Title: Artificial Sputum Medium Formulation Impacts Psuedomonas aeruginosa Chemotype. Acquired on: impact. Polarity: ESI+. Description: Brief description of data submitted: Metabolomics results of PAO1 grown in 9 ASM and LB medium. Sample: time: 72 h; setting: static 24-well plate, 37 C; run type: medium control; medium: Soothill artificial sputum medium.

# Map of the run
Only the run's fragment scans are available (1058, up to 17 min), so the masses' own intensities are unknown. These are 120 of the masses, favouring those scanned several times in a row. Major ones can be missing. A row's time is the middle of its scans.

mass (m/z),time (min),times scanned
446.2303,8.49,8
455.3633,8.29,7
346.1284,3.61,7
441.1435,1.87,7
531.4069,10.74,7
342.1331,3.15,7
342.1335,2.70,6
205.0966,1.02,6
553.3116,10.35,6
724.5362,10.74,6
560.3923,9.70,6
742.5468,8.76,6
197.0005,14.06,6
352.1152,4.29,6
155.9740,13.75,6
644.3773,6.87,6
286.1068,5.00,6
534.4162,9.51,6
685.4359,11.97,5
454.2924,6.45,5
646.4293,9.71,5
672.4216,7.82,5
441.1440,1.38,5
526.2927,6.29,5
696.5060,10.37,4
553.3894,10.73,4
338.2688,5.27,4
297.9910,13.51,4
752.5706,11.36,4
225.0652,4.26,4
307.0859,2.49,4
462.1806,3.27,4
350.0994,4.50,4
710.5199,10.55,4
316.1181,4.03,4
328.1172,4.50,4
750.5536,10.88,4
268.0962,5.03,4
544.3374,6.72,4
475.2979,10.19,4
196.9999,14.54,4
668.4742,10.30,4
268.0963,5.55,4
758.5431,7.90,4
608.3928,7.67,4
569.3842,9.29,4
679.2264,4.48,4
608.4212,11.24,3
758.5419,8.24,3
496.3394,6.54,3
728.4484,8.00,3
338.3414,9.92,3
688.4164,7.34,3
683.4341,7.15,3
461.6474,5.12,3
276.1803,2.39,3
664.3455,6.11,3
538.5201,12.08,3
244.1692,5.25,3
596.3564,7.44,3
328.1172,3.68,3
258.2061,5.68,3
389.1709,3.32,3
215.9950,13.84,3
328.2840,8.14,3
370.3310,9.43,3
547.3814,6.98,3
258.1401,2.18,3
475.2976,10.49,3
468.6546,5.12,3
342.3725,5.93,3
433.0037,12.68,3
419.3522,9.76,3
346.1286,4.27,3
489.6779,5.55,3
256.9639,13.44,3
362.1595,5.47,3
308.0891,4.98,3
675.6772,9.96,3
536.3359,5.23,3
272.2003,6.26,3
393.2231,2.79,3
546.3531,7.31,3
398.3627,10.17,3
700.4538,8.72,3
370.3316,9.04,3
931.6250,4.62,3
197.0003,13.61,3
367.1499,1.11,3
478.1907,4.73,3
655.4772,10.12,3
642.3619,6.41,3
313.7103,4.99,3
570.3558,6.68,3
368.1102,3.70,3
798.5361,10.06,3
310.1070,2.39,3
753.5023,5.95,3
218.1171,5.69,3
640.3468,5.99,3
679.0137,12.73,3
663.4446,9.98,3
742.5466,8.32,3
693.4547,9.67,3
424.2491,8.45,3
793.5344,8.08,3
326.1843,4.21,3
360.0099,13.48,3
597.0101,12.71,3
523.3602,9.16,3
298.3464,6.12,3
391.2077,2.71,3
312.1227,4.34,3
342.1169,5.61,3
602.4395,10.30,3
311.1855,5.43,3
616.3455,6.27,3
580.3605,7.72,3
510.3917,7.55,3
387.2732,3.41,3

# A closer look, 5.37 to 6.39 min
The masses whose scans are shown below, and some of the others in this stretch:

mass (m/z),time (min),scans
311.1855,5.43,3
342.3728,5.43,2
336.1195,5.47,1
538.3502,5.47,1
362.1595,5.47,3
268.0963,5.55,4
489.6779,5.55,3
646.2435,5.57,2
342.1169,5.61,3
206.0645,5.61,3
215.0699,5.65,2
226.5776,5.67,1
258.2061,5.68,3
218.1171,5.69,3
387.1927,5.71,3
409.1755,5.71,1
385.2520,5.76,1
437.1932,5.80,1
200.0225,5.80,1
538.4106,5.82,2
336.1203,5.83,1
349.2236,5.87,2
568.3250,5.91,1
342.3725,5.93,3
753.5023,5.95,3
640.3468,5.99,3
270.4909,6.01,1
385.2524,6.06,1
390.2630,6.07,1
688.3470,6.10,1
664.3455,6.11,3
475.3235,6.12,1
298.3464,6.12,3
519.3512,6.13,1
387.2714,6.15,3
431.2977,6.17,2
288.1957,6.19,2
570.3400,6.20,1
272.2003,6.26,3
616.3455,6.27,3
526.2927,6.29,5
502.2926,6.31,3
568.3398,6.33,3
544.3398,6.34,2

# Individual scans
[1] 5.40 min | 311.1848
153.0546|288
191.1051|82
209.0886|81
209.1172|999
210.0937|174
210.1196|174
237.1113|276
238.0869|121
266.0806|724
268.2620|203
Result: C17H27O5+; most likely C17H26O5 as [M+H]+. No structure assigned.
Peak assignments:
  237.1113 C13H17O4+ (C4H10O lost)
  209.1172 C12H17O3+
  153.0546 C8H9O3+
Ranked candidates for C17H26O5 [M+H]+:
  COCCCOc1cc(CC(C(=O)O)C(C)C)ccc1OC 0.23
  none of these 0.77

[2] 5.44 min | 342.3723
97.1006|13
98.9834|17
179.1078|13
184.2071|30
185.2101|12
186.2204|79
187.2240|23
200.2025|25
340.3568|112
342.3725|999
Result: Tentative composition C22H48NO+. This scan alone may not settle the call.

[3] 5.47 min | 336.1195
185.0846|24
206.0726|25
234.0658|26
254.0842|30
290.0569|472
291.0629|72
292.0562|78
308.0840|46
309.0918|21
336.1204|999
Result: Tentative composition C18H19NNaO4+. This scan alone may not settle the call.

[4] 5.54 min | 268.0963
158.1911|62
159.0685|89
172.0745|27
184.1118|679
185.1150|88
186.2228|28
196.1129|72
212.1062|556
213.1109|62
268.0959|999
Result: Ion formula C16H14NO3+; adduct and structure open. Class: Coumarins and derivatives.
Peak assignments:
  268.0959 C16H14NO3+ (precursor)
  212.1062 C14H14NO+ (C2O2 lost)
  196.1129 C14H14N+ (C2O3 lost)
  184.1118 C13H14N+ (C3O3 lost)
  159.0685 C10H9NO+•

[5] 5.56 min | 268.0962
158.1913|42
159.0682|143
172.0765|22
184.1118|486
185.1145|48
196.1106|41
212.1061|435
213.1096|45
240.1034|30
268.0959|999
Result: Ion formula C16H14NO3+; adduct and structure open.
Peak assignments:
  268.0959 C16H14NO3+ (precursor)
  212.1061 C14H14NO+ (C2O2 lost)
  184.1118 C13H14N+ (C3O3 lost)
  172.0765 C11H10NO+ (C5H4O2 lost)
  159.0682 C10H9NO+•

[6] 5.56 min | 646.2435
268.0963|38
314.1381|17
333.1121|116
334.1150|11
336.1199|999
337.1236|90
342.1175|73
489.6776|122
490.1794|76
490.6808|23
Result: Candidate ion formulas, none certain: C39H36NO8+, score 0.23; C27H40N3O15+, score 0.14.

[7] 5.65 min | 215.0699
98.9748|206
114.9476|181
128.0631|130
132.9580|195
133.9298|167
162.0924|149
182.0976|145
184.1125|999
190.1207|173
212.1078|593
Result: Tentative composition C13H11O3+. This spectrum alone may not be enough to confirm it. Some main peaks are unassigned, so the spectrum may be mixed.

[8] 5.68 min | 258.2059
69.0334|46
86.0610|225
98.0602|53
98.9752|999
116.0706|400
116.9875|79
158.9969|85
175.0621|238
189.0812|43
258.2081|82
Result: Tentative composition C14H28NO3+. This scan alone may not settle the call. Some main peaks are unassigned, so the spectrum may be mixed.

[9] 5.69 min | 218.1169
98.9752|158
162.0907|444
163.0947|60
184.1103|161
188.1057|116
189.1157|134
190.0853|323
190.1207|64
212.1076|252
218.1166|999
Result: Ion formula C13H16NO2+; adduct and structure open. This scan alone may not settle the call.

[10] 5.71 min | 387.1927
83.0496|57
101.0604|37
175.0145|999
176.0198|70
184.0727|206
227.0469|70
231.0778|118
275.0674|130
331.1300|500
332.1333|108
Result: Tentative composition C19H32O6P+.

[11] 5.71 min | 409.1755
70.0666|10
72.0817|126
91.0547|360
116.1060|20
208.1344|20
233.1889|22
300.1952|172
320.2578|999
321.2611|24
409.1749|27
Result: Tentative composition C21H26N2NaO5+. This ion alone may not settle the call. Some main peaks are unassigned, so the spectrum may be mixed.

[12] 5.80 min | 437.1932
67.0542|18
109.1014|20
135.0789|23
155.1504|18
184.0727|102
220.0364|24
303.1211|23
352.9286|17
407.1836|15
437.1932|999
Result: Precursor loses CH2O to 407.1836. Fragments with one fitting formula: 109.1014 C8H13+, 67.0542 C5H7+.

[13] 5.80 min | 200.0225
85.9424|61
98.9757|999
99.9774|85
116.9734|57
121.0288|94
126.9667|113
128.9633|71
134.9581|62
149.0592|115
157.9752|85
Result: Reads as inorganic or metal-containing ion.

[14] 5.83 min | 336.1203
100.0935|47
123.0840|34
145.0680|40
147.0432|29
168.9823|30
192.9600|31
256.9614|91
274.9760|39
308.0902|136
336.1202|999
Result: Tentative composition C18H19NNaO4+.

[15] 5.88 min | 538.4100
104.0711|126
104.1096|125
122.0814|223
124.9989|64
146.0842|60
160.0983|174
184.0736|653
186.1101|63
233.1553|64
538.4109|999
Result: Fragments with one fitting formula: 122.0814 C4H12NO3+, 104.0711 C4H10NO2+.

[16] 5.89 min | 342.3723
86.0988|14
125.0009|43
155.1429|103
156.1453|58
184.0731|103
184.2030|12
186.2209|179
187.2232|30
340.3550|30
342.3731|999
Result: Not annotated.

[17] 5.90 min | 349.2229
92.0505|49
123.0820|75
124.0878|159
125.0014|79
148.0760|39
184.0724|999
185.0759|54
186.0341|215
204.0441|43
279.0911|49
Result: Candidate ion formulas, none certain: C18H29N4O3+, score 0.16.

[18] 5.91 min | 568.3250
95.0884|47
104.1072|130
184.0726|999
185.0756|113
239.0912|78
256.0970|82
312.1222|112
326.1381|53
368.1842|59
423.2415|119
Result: A weak lead: PC 18:1;O2, C26H50NO10P, [M+H]+.
Peak assignments:
  368.1842 C15H31NO7P+
  326.1381 C12H25NO7P+
  256.0970 C15H14NO3+
  239.0912 C12H15O5+
  104.1072 C5H14NO+

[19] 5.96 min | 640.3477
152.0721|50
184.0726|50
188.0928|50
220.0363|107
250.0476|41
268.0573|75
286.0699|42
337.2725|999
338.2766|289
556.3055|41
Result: C29H55NO12P+; most likely C29H54NO12P as [M+H]+. No structure assigned. Class: Glycerophospholipids.
Peak assignments:
  556.3055 C28H47NO8P+
  337.2725 C21H37O3+
  268.0573 C8H15NO7P+
  250.0476 C8H13NO6P+
  220.0363 C7H11NO5P+
  188.0928 C8H14NO4+
Ranked candidates for C29H54NO12P [M+H]+:
  CCCCCC=CCC=CCCCCCCCC(=O)OC(CO)COP(=O)(O)OCCNCC1(O)OCC(O)C(O)C1O 0.19
  CCCCCC=CCC=CCCCCCCCC(=O)OCC(O)COP(=O)(O)OCCNCC1(O)OCC(O)C(O)C1O 0.18
  none of these 0.63

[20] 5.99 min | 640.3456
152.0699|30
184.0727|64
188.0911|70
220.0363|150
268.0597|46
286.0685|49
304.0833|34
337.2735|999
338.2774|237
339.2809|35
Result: Ion formula C29H55NO12P+; adduct and structure open. Class: Glycerophospholipids.
Peak assignments:
  337.2735 C21H37O3+
  286.0685 C8H17NO8P+
  268.0597 C15H10NO4+
  220.0363 C7H11NO5P+
  188.0911 C8H14NO4+

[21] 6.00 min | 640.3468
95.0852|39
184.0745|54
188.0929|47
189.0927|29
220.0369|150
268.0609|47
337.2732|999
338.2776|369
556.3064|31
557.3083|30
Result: C29H55NO12P+; most likely C29H54NO12P as [M+H]+. No structure assigned. Class: Glycerophospholipids.
Peak assignments:
  337.2732 C21H37O3+
  268.0609 C15H10NO4+
  220.0369 C7H11NO5P+
Ranked candidates for C29H54NO12P [M+H]+:
  CCCCCC=CCC=CCCCCCCCC(=O)OC(CO)COP(=O)(O)OCCNCC1(O)OCC(O)C(O)C1O 0.19
  CCCCCC=CCC=CCCCCCCCC(=O)OCC(O)COP(=O)(O)OCCNCC1(O)OCC(O)C(O)C1O 0.18
  none of these 0.63

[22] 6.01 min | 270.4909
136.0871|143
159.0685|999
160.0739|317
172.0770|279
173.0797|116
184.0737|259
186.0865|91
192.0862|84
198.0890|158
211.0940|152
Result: Unassigned.

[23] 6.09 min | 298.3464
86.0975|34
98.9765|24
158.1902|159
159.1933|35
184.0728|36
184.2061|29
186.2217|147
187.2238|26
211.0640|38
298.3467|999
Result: Ion formula C20H44N+; adduct and structure open. Class: Organonitrogen compounds.
Peak assignments:
  298.3467 C20H44N+ (precursor)
  186.2217 C12H28N+
  184.2061 C12H26N+
  158.1902 C10H24N+

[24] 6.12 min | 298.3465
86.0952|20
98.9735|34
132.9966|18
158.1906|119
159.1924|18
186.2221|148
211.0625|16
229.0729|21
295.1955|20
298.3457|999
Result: Ion formula C20H44N+; adduct and structure open. Class: Organonitrogen compounds.
Peak assignments:
  298.3457 C20H44N+ (precursor)
  186.2221 C12H28N+
  158.1906 C10H24N+

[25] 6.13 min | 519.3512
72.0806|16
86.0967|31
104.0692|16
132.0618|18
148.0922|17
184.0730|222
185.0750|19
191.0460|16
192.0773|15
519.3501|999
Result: Fragments with one fitting formula: 86.0967 C5H12N+, 72.0806 C4H10N+.

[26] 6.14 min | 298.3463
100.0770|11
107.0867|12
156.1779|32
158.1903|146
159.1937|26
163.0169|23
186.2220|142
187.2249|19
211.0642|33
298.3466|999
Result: Ion formula C20H44N+; adduct and structure open. Class: Organonitrogen compounds.
Peak assignments:
  298.3466 C20H44N+ (precursor)
  186.2220 C12H28N+
  158.1903 C10H24N+

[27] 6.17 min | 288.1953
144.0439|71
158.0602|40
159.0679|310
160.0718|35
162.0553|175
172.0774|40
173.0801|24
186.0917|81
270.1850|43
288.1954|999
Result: Ion formula C18H26NO2+; adduct and structure open. Class: Quinolines and derivatives.
Peak assignments:
  288.1954 C18H26NO2+ (precursor)
  270.1850 C18H24NO+ (H2O lost)
  186.0917 C12H12NO+
  162.0553 C9H8NO2+
  159.0679 C10H9NO+•
  158.0602 C10H8NO+
  144.0439 C9H6NO+

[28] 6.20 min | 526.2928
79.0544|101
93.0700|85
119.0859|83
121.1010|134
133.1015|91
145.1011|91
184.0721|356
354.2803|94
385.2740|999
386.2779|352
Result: Ion formula C27H45NO7P+; adduct and structure open. Class: Glycerophospholipids.
Peak assignments:
  385.2740 C25H37O3+
  354.2803 C24H36NO+
  145.1011 C11H13+
  133.1015 C10H13+
  121.1010 C9H13+
  119.0859 C9H11+
  93.0700 C7H9+
  79.0544 C6H7+

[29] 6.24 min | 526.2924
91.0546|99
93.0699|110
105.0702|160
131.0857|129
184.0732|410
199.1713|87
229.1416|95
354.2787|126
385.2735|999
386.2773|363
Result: Ion formula C27H45NO7P+; adduct and structure open. Class: Glycerophospholipids.
Peak assignments:
  385.2735 C25H37O3+
  131.0857 C10H11+
  105.0702 C8H9+
  93.0699 C7H9+
  91.0546 C7H7+

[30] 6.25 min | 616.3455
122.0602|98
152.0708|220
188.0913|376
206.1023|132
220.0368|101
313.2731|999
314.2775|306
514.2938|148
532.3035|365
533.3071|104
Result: C27H55NO12P+; most likely C27H54NO12P as [M+H]+. No structure assigned. Class: Glycerophospholipids.
Peak assignments:
  532.3035 C26H47NO8P+
  514.2938 C26H45NO7P+
  313.2731 C19H37O3+
  220.0368 C7H11NO5P+
  206.1023 C8H16NO5+
  188.0913 C8H14NO4+
  152.0708 C8H10NO2+
  122.0602 C7H8NO+
Ranked candidates for C27H54NO12P [M+H]+:
  CCCCCCCCCCCCCCCC(=O)OCC(O)COP(=O)(O)OCCNCC1(O)OCC(O)C(O)C1O 0.41
  CCCCCCCCCCCCCCCC(=O)OC(CO)COP(=O)(O)OCCNCC1(O)OCC(O)C(O)C1O 0.13
  none of these 0.46

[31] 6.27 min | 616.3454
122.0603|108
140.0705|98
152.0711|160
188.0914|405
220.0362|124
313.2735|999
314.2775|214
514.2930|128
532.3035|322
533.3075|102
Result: C27H55NO12P+; most likely C27H54NO12P as [M+H]+. No structure assigned. Class: Glycerophospholipids.
Peak assignments:
  532.3035 C26H47NO8P+
  514.2930 C26H45NO7P+
  313.2735 C19H37O3+
  220.0362 C7H11NO5P+
  188.0914 C8H14NO4+
  152.0711 C8H10NO2+
  140.0705 C7H10NO2+
  122.0603 C7H8NO+
Ranked candidates for C27H54NO12P [M+H]+:
  CCCCCCCCCCCCCCCC(=O)OCC(O)COP(=O)(O)OCCNCC1(O)OCC(O)C(O)C1O 0.41
  CCCCCCCCCCCCCCCC(=O)OC(CO)COP(=O)(O)OCCNCC1(O)OCC(O)C(O)C1O 0.13
  none of these 0.46

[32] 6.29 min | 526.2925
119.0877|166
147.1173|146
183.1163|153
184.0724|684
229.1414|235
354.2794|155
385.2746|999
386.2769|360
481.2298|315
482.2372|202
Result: Ion formula C27H45NO7P+; adduct and structure open. Class: Glycerophospholipids.
Peak assignments:
  385.2746 C25H37O3+
  354.2794 C24H36NO+
  183.1163 C14H15+
  147.1173 C11H15+

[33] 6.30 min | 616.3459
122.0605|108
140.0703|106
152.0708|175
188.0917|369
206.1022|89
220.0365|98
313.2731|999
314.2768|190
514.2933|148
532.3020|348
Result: C27H55NO12P+; most likely C27H54NO12P as [M+H]+. No structure assigned. Class: Glycerophospholipids.
Peak assignments:
  532.3020 C26H47NO8P+
  514.2933 C26H45NO7P+
  313.2731 C19H37O3+
  220.0365 C7H11NO5P+
  206.1022 C8H16NO5+
  188.0917 C8H14NO4+
  152.0708 C8H10NO2+
  140.0703 C7H10NO2+
  122.0605 C7H8NO+
Ranked candidates for C27H54NO12P [M+H]+:
  CCCCCCCCCCCCCCCC(=O)OCC(O)COP(=O)(O)OCCNCC1(O)OCC(O)C(O)C1O 0.41
  CCCCCCCCCCCCCCCC(=O)OC(CO)COP(=O)(O)OCCNCC1(O)OCC(O)C(O)C1O 0.13
  none of these 0.46

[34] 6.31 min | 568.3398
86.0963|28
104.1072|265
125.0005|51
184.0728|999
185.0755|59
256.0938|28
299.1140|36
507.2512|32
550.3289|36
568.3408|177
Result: Level 3: LPC 22:6 | C30H50NO7P | [M+H]+.
Peak assignments:
  568.3408 C30H51NO7P+ (precursor)
  125.0005 C2H6O4P+
  104.1072 C5H14NO+

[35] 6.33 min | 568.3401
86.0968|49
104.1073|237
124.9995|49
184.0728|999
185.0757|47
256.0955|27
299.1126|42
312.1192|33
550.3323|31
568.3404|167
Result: Lipid: LPC 22:6 (C30H50NO7P, [M+H]+).
Peak assignments:
  568.3404 C30H51NO7P+ (precursor)
  124.9995 C2H6O4P+
  104.1073 C5H14NO+
  86.0968 C5H12N+

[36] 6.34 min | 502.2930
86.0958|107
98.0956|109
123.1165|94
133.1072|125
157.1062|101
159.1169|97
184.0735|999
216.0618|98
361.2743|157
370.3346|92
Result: Tentative composition C25H45NO7P+. Class: Glycerophospholipids.
Peak assignments:
  361.2743 C23H37O3+
  159.1169 C12H15+
  123.1165 C9H15+
  98.0956 C6H12N+
  86.0958 C5H12N+

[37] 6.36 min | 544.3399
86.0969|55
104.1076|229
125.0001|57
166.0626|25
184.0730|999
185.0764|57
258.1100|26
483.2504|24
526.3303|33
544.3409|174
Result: Level 3: LPC 20:4 | C28H50NO7P | [M+H]+.
Peak assignments:
  125.0001 C2H6O4P+
  104.1076 C5H14NO+
  86.0969 C5H12N+

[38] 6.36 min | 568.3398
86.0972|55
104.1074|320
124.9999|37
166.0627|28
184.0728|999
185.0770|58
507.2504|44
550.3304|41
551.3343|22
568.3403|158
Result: Lipid: LPC 22:6 (C30H50NO7P, [M+H]+).
Peak assignments:
  568.3403 C30H51NO7P+ (precursor)
  550.3304 C30H49NO6P+ (H2O lost)
  104.1074 C5H14NO+
  86.0972 C5H12N+

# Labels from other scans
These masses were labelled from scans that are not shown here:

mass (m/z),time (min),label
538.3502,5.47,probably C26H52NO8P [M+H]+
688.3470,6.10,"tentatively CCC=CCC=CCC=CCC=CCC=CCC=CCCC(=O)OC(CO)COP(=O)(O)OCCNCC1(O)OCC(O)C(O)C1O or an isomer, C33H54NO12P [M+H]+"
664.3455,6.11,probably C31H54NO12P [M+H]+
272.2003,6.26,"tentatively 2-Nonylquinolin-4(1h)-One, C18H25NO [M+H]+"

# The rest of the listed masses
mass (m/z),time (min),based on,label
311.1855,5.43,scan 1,probably C17H26O5 [M+H]+
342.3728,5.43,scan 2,tentatively C22H48NO+
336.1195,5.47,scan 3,tentatively C18H19NNaO4+
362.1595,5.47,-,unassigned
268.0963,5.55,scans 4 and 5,C16H14NO3+
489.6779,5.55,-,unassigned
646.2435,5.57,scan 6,unassigned
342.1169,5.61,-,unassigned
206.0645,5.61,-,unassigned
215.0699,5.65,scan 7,tentatively C13H11O3+ (the spectrum may be mixed)
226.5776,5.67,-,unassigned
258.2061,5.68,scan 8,tentatively C14H28NO3+ (the spectrum may be mixed)
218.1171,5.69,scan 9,probably C13H16NO2+
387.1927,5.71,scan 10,tentatively C19H32O6P+
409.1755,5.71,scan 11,tentatively C21H26N2NaO5+ (the spectrum may be mixed)
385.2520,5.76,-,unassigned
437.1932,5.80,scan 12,unassigned
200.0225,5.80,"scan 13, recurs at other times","probably an inorganic or metal-containing ion (perhaps background, or a peak's tail)"
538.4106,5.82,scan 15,unassigned
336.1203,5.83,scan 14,tentatively C18H19NNaO4+
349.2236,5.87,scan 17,unassigned
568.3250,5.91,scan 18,"tentatively PC 18:1;O2, C26H50NO10P [M+H]+"
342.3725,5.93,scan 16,unassigned
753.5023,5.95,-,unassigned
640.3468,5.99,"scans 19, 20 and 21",probably C29H54NO12P [M+H]+
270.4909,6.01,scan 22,unassigned
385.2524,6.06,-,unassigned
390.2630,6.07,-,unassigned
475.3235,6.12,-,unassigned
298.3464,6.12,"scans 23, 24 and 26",C20H44N+
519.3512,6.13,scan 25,unassigned
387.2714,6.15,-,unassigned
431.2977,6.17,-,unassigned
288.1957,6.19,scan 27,C18H26NO2+
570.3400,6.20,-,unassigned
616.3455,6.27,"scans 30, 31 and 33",probably C27H54NO12P [M+H]+
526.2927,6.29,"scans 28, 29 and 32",C27H45NO7P+
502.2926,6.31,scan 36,tentatively C25H45NO7P+
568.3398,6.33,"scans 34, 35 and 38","LPC 22:6, C30H50NO7P [M+H]+"
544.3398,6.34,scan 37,"LPC 20:4, C28H50NO7P [M+H]+"